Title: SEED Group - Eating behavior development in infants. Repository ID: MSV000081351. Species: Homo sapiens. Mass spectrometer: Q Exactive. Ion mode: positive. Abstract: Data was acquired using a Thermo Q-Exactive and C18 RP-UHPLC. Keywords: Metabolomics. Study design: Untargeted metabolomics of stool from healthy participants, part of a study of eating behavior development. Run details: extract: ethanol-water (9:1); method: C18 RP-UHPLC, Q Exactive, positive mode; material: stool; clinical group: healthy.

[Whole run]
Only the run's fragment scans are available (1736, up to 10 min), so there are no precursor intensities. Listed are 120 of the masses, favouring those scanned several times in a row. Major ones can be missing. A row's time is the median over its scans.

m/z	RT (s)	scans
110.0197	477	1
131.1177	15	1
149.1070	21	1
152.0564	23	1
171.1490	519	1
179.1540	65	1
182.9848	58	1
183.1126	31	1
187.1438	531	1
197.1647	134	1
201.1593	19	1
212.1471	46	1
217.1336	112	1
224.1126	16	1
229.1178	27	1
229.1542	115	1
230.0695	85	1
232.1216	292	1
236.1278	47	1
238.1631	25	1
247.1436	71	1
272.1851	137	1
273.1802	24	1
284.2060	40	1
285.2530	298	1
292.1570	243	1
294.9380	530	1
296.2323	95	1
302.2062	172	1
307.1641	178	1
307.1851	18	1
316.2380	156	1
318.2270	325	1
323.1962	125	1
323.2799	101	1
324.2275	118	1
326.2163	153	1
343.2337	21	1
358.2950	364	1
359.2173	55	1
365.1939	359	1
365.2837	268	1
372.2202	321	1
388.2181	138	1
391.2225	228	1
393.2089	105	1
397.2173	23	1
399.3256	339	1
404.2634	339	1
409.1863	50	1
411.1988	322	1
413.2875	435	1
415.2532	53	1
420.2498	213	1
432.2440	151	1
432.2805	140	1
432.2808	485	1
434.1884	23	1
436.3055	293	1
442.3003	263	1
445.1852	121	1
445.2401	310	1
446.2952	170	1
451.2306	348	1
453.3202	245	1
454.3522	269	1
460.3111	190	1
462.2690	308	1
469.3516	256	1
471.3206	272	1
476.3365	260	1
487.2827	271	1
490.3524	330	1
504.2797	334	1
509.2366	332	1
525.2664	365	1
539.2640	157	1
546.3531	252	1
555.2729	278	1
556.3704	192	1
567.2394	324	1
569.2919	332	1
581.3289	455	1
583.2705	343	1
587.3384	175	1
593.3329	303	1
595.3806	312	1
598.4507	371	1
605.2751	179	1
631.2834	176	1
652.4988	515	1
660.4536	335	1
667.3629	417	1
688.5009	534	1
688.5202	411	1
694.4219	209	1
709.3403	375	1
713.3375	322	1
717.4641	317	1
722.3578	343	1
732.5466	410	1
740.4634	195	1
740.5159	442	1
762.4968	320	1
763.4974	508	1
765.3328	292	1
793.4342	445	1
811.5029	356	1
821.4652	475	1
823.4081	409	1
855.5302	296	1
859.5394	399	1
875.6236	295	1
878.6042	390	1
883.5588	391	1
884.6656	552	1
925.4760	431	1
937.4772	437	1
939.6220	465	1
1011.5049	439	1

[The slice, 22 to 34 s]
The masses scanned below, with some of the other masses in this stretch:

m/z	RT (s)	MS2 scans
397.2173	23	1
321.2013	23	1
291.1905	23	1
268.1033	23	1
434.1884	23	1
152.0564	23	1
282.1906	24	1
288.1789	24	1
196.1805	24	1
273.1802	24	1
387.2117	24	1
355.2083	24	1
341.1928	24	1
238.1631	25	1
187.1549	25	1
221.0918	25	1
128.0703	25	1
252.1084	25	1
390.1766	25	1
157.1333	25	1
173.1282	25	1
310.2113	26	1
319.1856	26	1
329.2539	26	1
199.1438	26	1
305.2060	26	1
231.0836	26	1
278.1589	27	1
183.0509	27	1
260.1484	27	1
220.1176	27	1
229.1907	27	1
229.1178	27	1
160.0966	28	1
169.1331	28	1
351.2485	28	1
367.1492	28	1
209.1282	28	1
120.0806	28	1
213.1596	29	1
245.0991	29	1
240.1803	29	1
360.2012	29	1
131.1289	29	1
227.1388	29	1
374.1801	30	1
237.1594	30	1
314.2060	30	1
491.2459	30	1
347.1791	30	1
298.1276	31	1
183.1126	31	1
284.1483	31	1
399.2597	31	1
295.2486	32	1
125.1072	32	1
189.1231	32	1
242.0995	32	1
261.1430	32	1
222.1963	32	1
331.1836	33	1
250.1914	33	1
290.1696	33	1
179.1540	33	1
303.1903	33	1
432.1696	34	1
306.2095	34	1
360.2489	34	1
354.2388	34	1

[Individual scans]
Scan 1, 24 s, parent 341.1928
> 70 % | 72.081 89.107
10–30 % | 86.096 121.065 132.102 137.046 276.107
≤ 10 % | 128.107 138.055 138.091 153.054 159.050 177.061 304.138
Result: Fragments with one fitting formula: 138.091 C8H12NO+, 138.055 C7H8NO2+, 137.046 C5H5N4O+, 132.102 C6H14NO2+, 128.107 C7H14NO+, 121.065 C8H9O+, 89.107 C4H13N2+, 86.096 C5H12N+, 72.081 C4H10N+. Commonly read as 86.096 (leucine or isoleucine immonium), though other structures fit. Formula candidates: C14H25N6O4+, score 0.37.

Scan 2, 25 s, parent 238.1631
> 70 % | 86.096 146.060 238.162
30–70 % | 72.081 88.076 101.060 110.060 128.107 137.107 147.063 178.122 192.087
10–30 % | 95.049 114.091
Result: Ion C13H21N2O2+, likely [M+H]+ of C13H20N2O2; structure open. The selected precursor is its M+1 isotope peak.

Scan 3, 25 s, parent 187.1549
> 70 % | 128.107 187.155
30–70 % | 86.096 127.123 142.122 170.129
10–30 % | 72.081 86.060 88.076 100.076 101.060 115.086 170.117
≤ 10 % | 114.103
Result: Ion C8H19N4O+, likely [M+H]+ of C8H18N4O; structure open. Class: Carboxylic acids and derivatives.
Possible structures for C8H18N4O [M+H]+ (probability): C3:0 Agmatine, CCC(=O)NCCCCNC(=N)N, p=0.36 | CC(=O)CNCCCCNC(=N)N, p=0.12 | CCC(=O)NC(=N)NCCCCN (in silico), p=0.04 | none of these, p=0.48
Peak assignments: 72.081: C4H10N+ (loss of C4H9N3O) | 86.060: C4H8NO+ (loss of C4H11N3) | 86.096: C5H12N+ (loss of C3H7N3O) | 88.076: C4H10NO+ (loss of C4H9N3) | 100.076: C5H10NO+ (loss of C3H9N3) | 114.103: C5H12N3+ (loss of C3H7NO) | 115.086: C5H11N2O+ (loss of C3H8N2) | 127.123: C7H15N2+ (loss of CH4N2O) | 128.107: C7H14NO+ (loss of CH5N3) | 170.129: C8H16N3O+ (loss of NH3) | 187.155: C8H19N4O+ precursor

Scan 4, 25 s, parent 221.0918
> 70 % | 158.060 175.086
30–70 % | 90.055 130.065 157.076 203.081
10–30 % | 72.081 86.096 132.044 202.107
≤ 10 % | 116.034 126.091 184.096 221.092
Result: [M+H]+ of C11H12N2O3; best candidate, uncertain: Oxindolylalanine, NC(CC1C(=O)Nc2ccccc21)C(=O)O.
Possible structures for C11H12N2O3 [M+H]+ (probability): Oxindolylalanine, NC(CC1C(=O)Nc2ccccc21)C(=O)O, p=0.54 | 2-(3-amino-2-oxo-3,4-dihydro-1H-quinolin-4-yl)acetic acid, NC1C(=O)Nc2ccccc2C1CC(=O)O, p=0.04 | 2-amino-3-(3-hydroxyindol-3-yl)propanoic acid, NC(CC1(O)C=Nc2ccccc21)C(=O)O, p=0.04 | O=C(O)C1CC2(O)c3ccccc3NC2N1, p=0.04 | none of these, p=0.34
Peak assignments: 90.055: C3H8NO2+ (loss of C8H5NO) | 116.034: C4H6NO3+ (loss of C7H7N) | 130.065: C9H8N+ (loss of C2H5NO3) | 132.044: C8H6NO+ (loss of C3H7NO2) | 157.076: C10H9N2+ (loss of CH2O2 + H2O) | 158.060: C10H8NO+ (loss of CH5NO2) | 175.086: C10H11N2O+ (loss of CH2O2) | 203.081: C11H11N2O2+ (loss of H2O) | 221.092: C11H13N2O3+ precursor

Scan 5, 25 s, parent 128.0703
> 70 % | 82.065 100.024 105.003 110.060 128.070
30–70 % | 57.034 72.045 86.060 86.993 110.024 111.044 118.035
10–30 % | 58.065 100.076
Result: Ion formula C6H10NO2+; adduct and structure open.
Peak assignments: 57.034: C3H5O+ (loss of C3H5NO) | 58.065: C3H8N+ (loss of C3H2O2) | 72.045: C3H6NO+ (loss of C3H4O) | 82.065: C5H8N+ (loss of CH2O2) | 86.060: C4H8NO+ (loss of C2H2O) | 100.076: C5H10NO+ (loss of CO) | 110.060: C6H8NO+ (loss of H2O) | 111.044: C6H7O2+ (loss of NH3) | 128.070: C6H10NO2+ precursor

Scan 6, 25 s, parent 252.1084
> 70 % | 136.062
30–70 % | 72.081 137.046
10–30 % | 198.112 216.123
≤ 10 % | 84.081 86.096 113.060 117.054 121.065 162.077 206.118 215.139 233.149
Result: Ion C10H14N5O3+, likely [M+H]+ of C10H13N5O3; structure open.
Possible structures for C10H13N5O3 [M+H]+ (probability): cordycepin, Nc1ncnc2c1ncn2C1OC(CO)CC1O, p=0.26 | Deoxyadenosine, Nc1ncnc2c1ncn2C1CC(O)C(CO)O1, p=0.05 | 5'-deoxyadenosine, CC1OC(n2cnc3c(N)ncnc32)C(O)C1O, p=0.03 | none of these, p=0.66
Peak assignments: 72.081: C4H10N+ (loss of C6H4N4O3) | 84.081: C5H10N+ (loss of C5H4N4O3) | 113.060: C6H9O2+ (loss of C4H5N5O) | 117.054: C5H9O3+ (loss of C5H5N5) | 136.062: C5H6N5+ (loss of C5H8O3) | 137.046: C5H5N4O+ (loss of C5H9NO2) | 162.077: C7H8N5+ (loss of C3H6O3)

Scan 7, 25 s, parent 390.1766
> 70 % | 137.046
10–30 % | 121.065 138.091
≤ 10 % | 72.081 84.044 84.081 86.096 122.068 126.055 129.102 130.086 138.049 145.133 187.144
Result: Ion formula C18H24N5O5+; adduct and structure open.
Peak assignments: 121.065: C8H9O+ | 137.046: C5H5N4O+ | 138.091: C8H12NO+

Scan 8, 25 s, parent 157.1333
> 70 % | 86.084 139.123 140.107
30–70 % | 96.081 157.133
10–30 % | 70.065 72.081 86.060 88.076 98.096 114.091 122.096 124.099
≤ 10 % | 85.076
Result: Ion formula C8H17N2O+; adduct and structure open.
Peak assignments: 70.065: C4H8N+ (loss of C4H9NO) | 72.081: C4H10N+ (loss of C4H7NO) | 85.076: C4H9N2+ (loss of C4H8O) | 86.060: C4H8NO+ (loss of C4H9N) | 88.076: C4H10NO+ (loss of C4H7N) | 96.081: C6H10N+ (loss of C2H7NO) | 98.096: C6H12N+ (loss of C2H5NO) | 114.091: C6H12NO+ (loss of C2H5N) | 122.096: C8H12N+ (loss of H2O + NH3) | 139.123: C8H15N2+ (loss of H2O) | 140.107: C8H14NO+ (loss of NH3) | 157.133: C8H17N2O+ precursor

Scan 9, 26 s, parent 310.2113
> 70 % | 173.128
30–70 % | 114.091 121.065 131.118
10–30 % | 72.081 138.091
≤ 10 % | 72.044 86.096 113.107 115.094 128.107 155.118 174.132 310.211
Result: Best ion formula, uncertain: C16H28N3O3+. A better scan would help confirm this.
Peak assignments: 72.081: C4H10N+ | 113.107: C6H13N2+ (loss of C10H15NO3) | 114.091: C6H12NO+ (loss of C10H16N2O2) | 121.065: C8H9O+ (loss of C8H19N3O2) | 131.118: C6H15N2O+ (loss of C10H13NO2) | 138.091: C8H12NO+ (loss of C8H16N2O2) | 173.128: C8H17N2O2+ (loss of C8H11NO) | 310.211: C16H28N3O3+ precursor

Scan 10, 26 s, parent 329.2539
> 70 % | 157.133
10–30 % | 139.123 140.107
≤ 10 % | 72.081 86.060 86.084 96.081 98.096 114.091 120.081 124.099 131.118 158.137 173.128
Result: Formula candidates: C16H33N4O3+, score 0.61. If right, neutral C16H32N4O3, [M+H]+. Assuming C16H33N4O3+: peaks explained: 173.128 C8H17N2O2+, 157.133 C8H17N2O+, 140.107 C8H14NO+, 139.123 C8H15N2+, 72.081 C4H10N+.

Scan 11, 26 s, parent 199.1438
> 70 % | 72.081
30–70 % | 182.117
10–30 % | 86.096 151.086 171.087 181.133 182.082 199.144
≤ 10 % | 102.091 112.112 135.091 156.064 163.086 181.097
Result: Ion formula C10H19N2O2+; adduct and structure open.
Peak assignments: 72.081: C4H10N+ (loss of C6H9NO2) | 86.096: C5H12N+ (loss of C5H7NO2) | 102.091: C5H12NO+ (loss of C5H7NO) | 112.112: C7H14N+ (loss of C3H5NO2) | 135.091: C8H11N2+ | 151.086: C8H11N2O+ | 181.133: C10H17N2O+ (loss of H2O) | 182.117: C10H16NO2+ (loss of NH3) | 199.144: C10H19N2O2+ precursor

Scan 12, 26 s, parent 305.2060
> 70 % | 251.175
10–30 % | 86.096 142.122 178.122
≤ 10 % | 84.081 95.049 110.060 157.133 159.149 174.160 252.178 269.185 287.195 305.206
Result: Best ion formula, uncertain: C14H29N2O5+.
Peak assignments: 84.081: C5H10N+ | 86.096: C5H12N+ | 95.049: C6H7O+ | 110.060: C6H8NO+ | 142.122: C8H16NO+ (loss of C6H13NO4) | 157.133: C8H17N2O+ (loss of C6H12O4) | 159.149: C8H19N2O+ (loss of C6H10O4) | 178.122: C11H16NO+ | 251.175: C14H23N2O2+ (loss of 3 H2O) | 305.206: C14H29N2O5+ precursor

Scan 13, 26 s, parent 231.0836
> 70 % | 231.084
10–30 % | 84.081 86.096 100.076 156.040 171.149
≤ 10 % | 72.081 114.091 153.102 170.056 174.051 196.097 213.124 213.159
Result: Fragments with one fitting formula: 170.056 C6H8N3O3+, 100.076 C5H10NO+, 84.081 C5H10N+, 72.081 C4H10N+. Commonly read as 84.081 (lysine or pipecolate immonium), though other structures fit.

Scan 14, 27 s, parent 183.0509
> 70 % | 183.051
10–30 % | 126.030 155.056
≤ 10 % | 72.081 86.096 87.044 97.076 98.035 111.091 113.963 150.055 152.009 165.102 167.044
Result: Tentatively 1-methyluric acid, Cn1c(=O)[nH]c2[nH]c(=O)[nH]c2c1=O or a related isomer (C6H6N4O3, [M+H]+).
Possible structures for C6H6N4O3 [M+H]+ (probability): 1-methyluric acid, Cn1c(=O)[nH]c2[nH]c(=O)[nH]c2c1=O, p=0.32 | CN1C(=O)NC(=N)C(=NC=O)C1=O, p=0.07 | none of these, p=0.61
Peak assignments: 87.044: C4H7O2+ (loss of C2N4O) | 98.035: C3H4N3O+ (loss of C3H3NO2) | 126.030: C4H4N3O2+ (loss of C2H3NO) | 155.056: C5H7N4O2+ (loss of CO) | 183.051: C6H7N4O3+ precursor

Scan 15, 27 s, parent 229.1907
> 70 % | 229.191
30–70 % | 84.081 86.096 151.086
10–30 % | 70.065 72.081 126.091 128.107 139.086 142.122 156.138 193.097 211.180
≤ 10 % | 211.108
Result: Ion C12H25N2O2+, likely [M+H]+ of C12H24N2O2; structure open.
Possible structures for C12H24N2O2 [M+H]+ (probability): N-[5-(propanoylamino)pentyl]butanamide, CCCC(=O)NCCCCCNC(=O)CC, p=0.22 | none of these, p=0.78
Peak assignments: 70.065: C4H8N+ (loss of C8H17NO2) | 72.081: C4H10N+ (loss of C8H15NO2) | 84.081: C5H10N+ (loss of C7H15NO2) | 86.096: C5H12N+ (loss of C7H13NO2) | 126.091: C7H12NO+ (loss of C5H13NO) | 128.107: C7H14NO+ (loss of C5H11NO) | 142.122: C8H16NO+ (loss of C4H9NO) | 156.138: C9H18NO+ (loss of C3H7NO) | 211.180: C12H23N2O+ (loss of H2O) | 229.191: C12H25N2O2+ precursor

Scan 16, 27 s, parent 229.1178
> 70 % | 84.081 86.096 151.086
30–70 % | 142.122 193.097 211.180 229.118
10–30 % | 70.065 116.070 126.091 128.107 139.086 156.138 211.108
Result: Ion C10H17N2O4+, likely [M+H]+ of C10H16N2O4; structure open.
Possible structures for C10H16N2O4 [M+H]+ (probability): 1-(5,6-dimethylpyrazin-2-yl)butane-1,2,3,4-tetrol, Cc1ncc(C(O)C(O)C(O)CO)nc1C, p=0.21 | 1-(5-ethylpyrazin-2-yl)butane-1,2,3,4-tetrol, CCc1cnc(C(O)C(O)C(O)CO)cn1, p=0.14 | CC(=O)c1ncc(C(C)C(O)C(O)CO)[nH]1, p=0.06 | none of these, p=0.59
Peak assignments: 70.065: C4H8N+ (loss of C6H9NO4) | 84.081: C5H10N+ (loss of C5H7NO4) | 86.096: C5H12N+ (loss of C5H5NO4) | 116.070: C5H10NO2+ (loss of C5H7NO2) | 126.091: C7H12NO+ (loss of C3H5NO3) | 128.107: C7H14NO+ (loss of C3H3NO3) | 139.086: C7H11N2O+ (loss of C3H6O3) | 142.122: C8H16NO+ (loss of C2HNO3) | 151.086: C8H11N2O+ (loss of C2H6O3) | 193.097: C10H13N2O2+ (loss of 2 H2O) | 211.108: C10H15N2O3+ (loss of H2O) | 229.118: C10H17N2O4+ precursor

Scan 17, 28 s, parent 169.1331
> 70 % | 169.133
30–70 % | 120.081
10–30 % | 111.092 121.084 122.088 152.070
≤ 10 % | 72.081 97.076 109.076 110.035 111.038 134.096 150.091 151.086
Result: Ion C9H17N2O+, likely [M+H]+ of C9H16N2O; structure open.

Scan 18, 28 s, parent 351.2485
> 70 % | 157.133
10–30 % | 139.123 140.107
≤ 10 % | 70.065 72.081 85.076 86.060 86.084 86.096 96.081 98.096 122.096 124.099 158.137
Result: Best ion formula, uncertain: C16H35N2O6+. Another ion of the same compound would help confirm this.
Peak assignments: 139.123: C8H15N2+ | 140.107: C8H14NO+ | 157.133: C8H17N2O+ (loss of C8H18O5)

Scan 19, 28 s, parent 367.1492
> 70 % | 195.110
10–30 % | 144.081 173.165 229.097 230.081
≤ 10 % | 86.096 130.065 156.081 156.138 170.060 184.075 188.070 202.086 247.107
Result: Ion C17H23N2O7+, likely [M+H]+ of C17H22N2O7; structure open.
Possible structures for C17H22N2O7 [M+H]+ (probability): Tryptophan 2-C-mannoside, NC(Cc1c(C2OC(CO)C(O)C(O)C2O)[nH]c2ccccc12)C(=O)O, p=0.15 | 1-beta-D-Glucopyranosyl-L-tryptophan, NC(Cc1cn(C2OC(CO)C(O)C(O)C2O)c2ccccc12)C(=O)O, p=0.09 | none of these, p=0.76
Peak assignments: 86.096: C5H12N+ | 130.065: C9H8N+ | 144.081: C10H10N+ | 156.081: C11H10N+ | 156.138: C9H18NO+ | 170.060: C11H8NO+ (loss of C6H15NO6) | 184.075: C12H10NO+ (loss of C5H13NO6) | 188.070: C11H10NO2+ (loss of C6H13NO5) | 202.086: C12H12NO2+ (loss of C5H11NO5) | 229.097: C13H13N2O2+ (loss of C4H10O5) | 230.081: C13H12NO3+ (loss of C4H11NO4) | 247.107: C13H15N2O3+ (loss of C4H8O4)

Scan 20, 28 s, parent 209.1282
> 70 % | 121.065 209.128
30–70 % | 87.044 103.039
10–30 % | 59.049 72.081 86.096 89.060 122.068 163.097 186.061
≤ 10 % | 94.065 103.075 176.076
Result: Best ion formula, uncertain: C11H17N2O2+.
Peak assignments: 59.049: C3H7O+ (loss of C8H10N2O) | 72.081: C4H10N+ (loss of C7H7NO2) | 86.096: C5H12N+ (loss of C6H5NO2) | 87.044: C4H7O2+ (loss of C7H10N2) | 94.065: C6H8N+ (loss of C5H9NO2) | 103.075: C5H11O2+ (loss of C6H6N2) | 121.065: C8H9O+ (loss of C3H8N2O) | 209.128: C11H17N2O2+ precursor

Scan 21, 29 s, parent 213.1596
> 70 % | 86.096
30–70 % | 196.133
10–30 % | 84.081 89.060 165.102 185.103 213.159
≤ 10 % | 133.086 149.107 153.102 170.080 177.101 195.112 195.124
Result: Ion formula C11H21N2O2+; adduct and structure open.
Peak assignments: 84.081: C5H10N+ (loss of C6H11NO2) | 86.096: C5H12N+ (loss of C6H9NO2) | 149.107: C9H13N2+ | 153.102: C8H13N2O+ (loss of C3H8O) | 165.102: C9H13N2O+ | 196.133: C11H18NO2+ (loss of NH3) | 213.159: C11H21N2O2+ precursor

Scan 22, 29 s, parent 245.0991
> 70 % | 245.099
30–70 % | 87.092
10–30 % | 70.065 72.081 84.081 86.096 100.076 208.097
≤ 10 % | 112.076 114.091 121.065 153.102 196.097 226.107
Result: Fragments with one fitting formula: 153.102 C8H13N2O+, 121.065 C8H9O+, 114.091 C6H12NO+, 112.076 C6H10NO+, 100.076 C5H10NO+, 87.092 C4H11N2+, 86.096 C5H12N+, 84.081 C5H10N+, 72.081 C4H10N+. Commonly read as 86.096 (leucine or isoleucine immonium), 84.081 (lysine or pipecolate immonium), though other structures fit. Formula candidates: C7H13N6O4+, score 0.11.

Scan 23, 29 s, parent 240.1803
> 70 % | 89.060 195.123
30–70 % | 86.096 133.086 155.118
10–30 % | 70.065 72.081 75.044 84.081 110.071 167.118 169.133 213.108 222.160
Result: Best ion formula, uncertain: C10H26NO5+.
Peak assignments: 70.065: C4H8N+ | 72.081: C4H10N+ | 75.044: C3H7O2+ | 84.081: C5H10N+ | 86.096: C5H12N+ | 89.060: C4H9O2+ | 195.123: C8H19O5+ (loss of C2H7N)

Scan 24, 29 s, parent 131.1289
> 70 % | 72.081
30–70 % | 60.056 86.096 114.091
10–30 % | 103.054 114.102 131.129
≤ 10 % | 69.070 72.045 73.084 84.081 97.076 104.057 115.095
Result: Likely Agmatine, N=C(N)NCCCCN (C5H14N4, [M+H]+).
Possible structures for C5H14N4 [M+H]+ (probability): Agmatine, N=C(N)NCCCCN, p=0.87 | none of these, p=0.13
Peak assignments: 72.081: C4H10N+ (loss of CH5N3) | 114.102: C5H12N3+ (loss of NH3) | 131.129: C5H15N4+ precursor

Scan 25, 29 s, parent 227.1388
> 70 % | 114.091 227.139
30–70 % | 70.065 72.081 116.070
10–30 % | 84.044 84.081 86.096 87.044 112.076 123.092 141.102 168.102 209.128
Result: Ion formula C11H19N2O3+; adduct and structure open.
Peak assignments: 70.065: C4H8N+ (loss of C7H11NO3) | 72.081: C4H10N+ (loss of C7H9NO3) | 84.044: C4H6NO+ (loss of C7H13NO2) | 84.081: C5H10N+ (loss of C6H9NO3) | 86.096: C5H12N+ (loss of C6H7NO3) | 87.044: C4H7O2+ (loss of C7H12N2O) | 112.076: C6H10NO+ (loss of C5H9NO2) | 114.091: C6H12NO+ (loss of C5H7NO2) | 116.070: C5H10NO2+ (loss of C6H9NO) | 123.092: C7H11N2+ (loss of C4H8O3) | 141.102: C7H13N2O+ (loss of C4H6O2) | 168.102: C9H14NO2+ (loss of C2H5NO) | 209.128: C11H17N2O2+ (loss of H2O) | 227.139: C11H19N2O3+ precursor

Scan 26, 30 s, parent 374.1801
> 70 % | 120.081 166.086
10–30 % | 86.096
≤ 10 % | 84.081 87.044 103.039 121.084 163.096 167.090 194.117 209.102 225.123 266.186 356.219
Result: Formula candidates: C17H28NO8+, score 0.67. Assuming C17H28NO8+: peaks explained: 209.102 C8H17O6+, 194.117 C11H16NO2+, 166.086 C9H12NO2+, 163.096 C7H15O4+, 87.044 C4H7O2+.

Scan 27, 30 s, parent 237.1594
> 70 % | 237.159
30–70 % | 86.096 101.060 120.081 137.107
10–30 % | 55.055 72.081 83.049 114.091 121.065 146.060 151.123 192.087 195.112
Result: Best ion formula, uncertain: C13H21N2O2+.
Peak assignments: 55.055: C4H7+ (loss of C9H14N2O2) | 72.081: C4H10N+ (loss of C9H11NO2) | 83.049: C5H7O+ (loss of C8H14N2O) | 86.096: C5H12N+ (loss of C8H9NO2) | 101.060: C5H9O2+ (loss of C8H12N2) | 114.091: C6H12NO+ (loss of C7H9NO) | 120.081: C8H10N+ (loss of C5H11NO2) | 121.065: C8H9O+ (loss of C5H12N2O) | 137.107: C8H13N2+ (loss of C5H8O2) | 151.123: C9H15N2+ (loss of C4H6O2) | 195.112: C10H15N2O2+ (loss of C3H6) | 237.159: C13H21N2O2+ precursor

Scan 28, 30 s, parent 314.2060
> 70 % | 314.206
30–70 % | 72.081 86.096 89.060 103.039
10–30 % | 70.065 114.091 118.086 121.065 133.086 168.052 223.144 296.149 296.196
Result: Mass differences fit H2O to 296.196, C3H9NO2 to 223.144. Formula candidates: C15H28N3O4+, score 0.88. If right, neutral C15H27N3O4, [M+H]+. Assuming C15H28N3O4+: assigned product ions: 296.196 C15H26N3O3+, 223.144 C12H19N2O2+, 121.065 C8H9O+, 118.086 C5H12NO2+, 114.091 C6H12NO+, 103.039 C4H7O3+, 86.096 C5H12N+, 72.081 C4H10N+, 70.065 C4H8N+.

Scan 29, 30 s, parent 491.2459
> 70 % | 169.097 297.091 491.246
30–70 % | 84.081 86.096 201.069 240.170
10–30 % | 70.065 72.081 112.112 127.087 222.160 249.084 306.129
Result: Fragments with one fitting formula: 169.097 C8H13N2O2+, 127.087 C6H11N2O+, 112.112 C7H14N+, 86.096 C5H12N+, 84.081 C5H10N+, 72.081 C4H10N+, 70.065 C4H8N+. Commonly read as 86.096 (leucine or isoleucine immonium), 84.081 (lysine or pipecolate immonium), 70.065 (proline immonium), though other structures fit.

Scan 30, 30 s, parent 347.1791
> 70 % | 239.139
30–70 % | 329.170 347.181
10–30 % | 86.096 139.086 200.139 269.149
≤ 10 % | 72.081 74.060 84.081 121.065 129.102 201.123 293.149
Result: Mass differences fit H2O to 329.170. Fragments with one fitting formula: 139.086 C7H11N2O+, 129.102 C6H13N2O+, 121.065 C8H9O+, 86.096 C5H12N+, 84.081 C5H10N+, 74.060 C3H8NO+, 72.081 C4H10N+. Commonly read as 86.096 (leucine or isoleucine immonium), though other structures fit.

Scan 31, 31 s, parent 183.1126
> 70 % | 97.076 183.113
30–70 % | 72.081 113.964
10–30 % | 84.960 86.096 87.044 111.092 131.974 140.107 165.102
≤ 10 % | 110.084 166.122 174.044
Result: Ion formula C9H15N2O2+; adduct and structure open.
Possible structures for C9H14N2O2 [M]+ (probability): 4-(2,3-dimethylimidazol-3-ium-1-yl)butanoate, Cc1n(CCCC(=O)[O-])cc[n+]1C, p=0.18 | none of these, p=0.82
Peak assignments: 72.081: C4H10N+ (loss of C5H5NO2) | 86.096: C5H12N+ (loss of C4H3NO2) | 87.044: C4H7O2+ (loss of C5H8N2) | 97.076: C5H9N2+ (loss of C4H6O2) | 111.092: C6H11N2+ (loss of C3H4O2) | 140.107: C8H14NO+ (loss of HNCO) | 165.102: C9H13N2O+ (loss of H2O) | 183.113: C9H15N2O2+ precursor

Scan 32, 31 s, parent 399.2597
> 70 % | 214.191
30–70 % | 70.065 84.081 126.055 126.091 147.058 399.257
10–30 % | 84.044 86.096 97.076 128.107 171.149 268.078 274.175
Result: Best ion formula, uncertain: C19H35N4O5+.
Peak assignments: 70.065: C4H8N+ | 84.044: C4H6NO+ | 84.081: C5H10N+ | 86.096: C5H12N+ | 97.076: C5H9N2+ | 126.055: C6H8NO2+ | 126.091: C7H12NO+ | 128.107: C7H14NO+ | 171.149: C9H19N2O+ | 214.191: C11H24N3O+ (loss of C8H11NO4) | 399.257: C19H35N4O5+ precursor

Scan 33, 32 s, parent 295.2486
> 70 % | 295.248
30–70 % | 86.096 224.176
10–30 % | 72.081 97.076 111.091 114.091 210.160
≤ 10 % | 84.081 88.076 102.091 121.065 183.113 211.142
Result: Fragments with one fitting formula: 114.091 C6H12NO+, 111.091 C6H11N2+, 102.091 C5H12NO+, 97.076 C5H9N2+, 88.076 C4H10NO+, 86.096 C5H12N+, 84.081 C5H10N+, 72.081 C4H10N+. Commonly read as 86.096 (leucine or isoleucine immonium), though other structures fit. Formula candidates: C16H31N4O+, score 0.35.

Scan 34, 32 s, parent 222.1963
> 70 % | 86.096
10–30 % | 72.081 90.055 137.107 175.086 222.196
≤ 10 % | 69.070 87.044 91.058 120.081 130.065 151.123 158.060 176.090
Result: Ion C13H24N3+, likely [M+H]+ of C13H23N3; structure open.
Peak assignments: 69.070: C5H9+ (loss of C8H15N3) | 72.081: C4H10N+ (loss of C9H14N2) | 86.096: C5H12N+ (loss of C8H12N2) | 120.081: C8H10N+ (loss of C5H14N2) | 137.107: C8H13N2+ (loss of C5H11N) | 151.123: C9H15N2+ (loss of C4H9N) | 222.196: C13H24N3+ precursor

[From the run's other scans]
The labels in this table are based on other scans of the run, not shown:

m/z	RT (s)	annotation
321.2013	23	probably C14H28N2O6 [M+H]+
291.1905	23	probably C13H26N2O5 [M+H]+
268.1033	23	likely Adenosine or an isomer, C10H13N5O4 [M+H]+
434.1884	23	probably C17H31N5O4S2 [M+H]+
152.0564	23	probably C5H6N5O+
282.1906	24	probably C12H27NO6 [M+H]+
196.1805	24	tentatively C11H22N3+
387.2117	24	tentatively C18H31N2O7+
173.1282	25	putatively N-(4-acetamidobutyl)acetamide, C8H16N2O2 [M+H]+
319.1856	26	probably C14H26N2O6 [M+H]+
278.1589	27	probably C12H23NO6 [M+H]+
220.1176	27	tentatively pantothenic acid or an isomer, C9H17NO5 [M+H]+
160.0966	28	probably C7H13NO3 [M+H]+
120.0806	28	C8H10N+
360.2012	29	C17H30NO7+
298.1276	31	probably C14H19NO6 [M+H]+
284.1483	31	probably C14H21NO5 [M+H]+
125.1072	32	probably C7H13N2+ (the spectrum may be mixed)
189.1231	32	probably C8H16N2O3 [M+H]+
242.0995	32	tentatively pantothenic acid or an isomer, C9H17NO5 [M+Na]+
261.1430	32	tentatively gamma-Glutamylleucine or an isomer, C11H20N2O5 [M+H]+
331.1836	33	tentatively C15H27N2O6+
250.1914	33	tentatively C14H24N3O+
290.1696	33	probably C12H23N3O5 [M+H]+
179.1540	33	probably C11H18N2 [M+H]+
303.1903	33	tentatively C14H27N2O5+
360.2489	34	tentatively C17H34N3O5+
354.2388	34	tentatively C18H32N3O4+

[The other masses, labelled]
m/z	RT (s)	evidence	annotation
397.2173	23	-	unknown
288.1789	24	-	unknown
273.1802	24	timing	probably [M+H-H2O]+ of the molecule that gives 291.1905 (C13H26N2O5)
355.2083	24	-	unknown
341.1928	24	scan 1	unknown
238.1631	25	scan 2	perhaps an isotope peak of C13H21N2O2+
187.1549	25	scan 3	probably C8H18N4O [M+H]+
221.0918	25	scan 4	tentatively Oxindolylalanine, C11H12N2O3 [M+H]+
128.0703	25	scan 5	C6H10NO2+
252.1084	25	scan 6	probably C10H13N5O3 [M+H]+
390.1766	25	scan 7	C18H24N5O5+
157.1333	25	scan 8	C8H17N2O+
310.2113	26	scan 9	tentatively C16H28N3O3+
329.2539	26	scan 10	unknown
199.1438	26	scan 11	C10H19N2O2+
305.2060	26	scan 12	tentatively C14H29N2O5+
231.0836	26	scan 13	unknown
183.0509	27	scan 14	tentatively 1-methyluric acid or an isomer, C6H6N4O3 [M+H]+
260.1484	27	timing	probably [M+H-H2O]+ of the molecule that gives 278.1589 (C12H23NO6)
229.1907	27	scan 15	probably C12H24N2O2 [M+H]+
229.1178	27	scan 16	probably C10H16N2O4 [M+H]+
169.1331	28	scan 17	probably C9H16N2O [M+H]+
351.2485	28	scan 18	tentatively C16H35N2O6+
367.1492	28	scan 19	probably C17H22N2O7 [M+H]+
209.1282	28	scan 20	tentatively C11H17N2O2+
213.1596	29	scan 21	C11H21N2O2+
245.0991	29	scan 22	unknown
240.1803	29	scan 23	tentatively C10H26NO5+
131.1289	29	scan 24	likely Agmatine, C5H14N4 [M+H]+
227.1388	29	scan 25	C11H19N2O3+
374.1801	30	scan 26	unknown
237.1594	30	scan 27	tentatively C13H21N2O2+
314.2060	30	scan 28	unknown
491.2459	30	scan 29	unknown
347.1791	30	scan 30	unknown
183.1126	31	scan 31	C9H15N2O2+
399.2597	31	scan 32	tentatively C19H35N4O5+
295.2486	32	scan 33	unknown
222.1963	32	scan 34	probably C13H23N3 [M+H]+
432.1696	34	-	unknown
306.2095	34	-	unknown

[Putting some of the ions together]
- At 23 s, 2 masses probably come from one molecule, C13H26N2O5: 291.1905 [M+H]+ and 273.1802 [M+H-H2O]+.
- At 27 s, 2 masses probably come from one molecule, C12H23NO6: 278.1589 [M+H]+ and 260.1484 [M+H-H2O]+.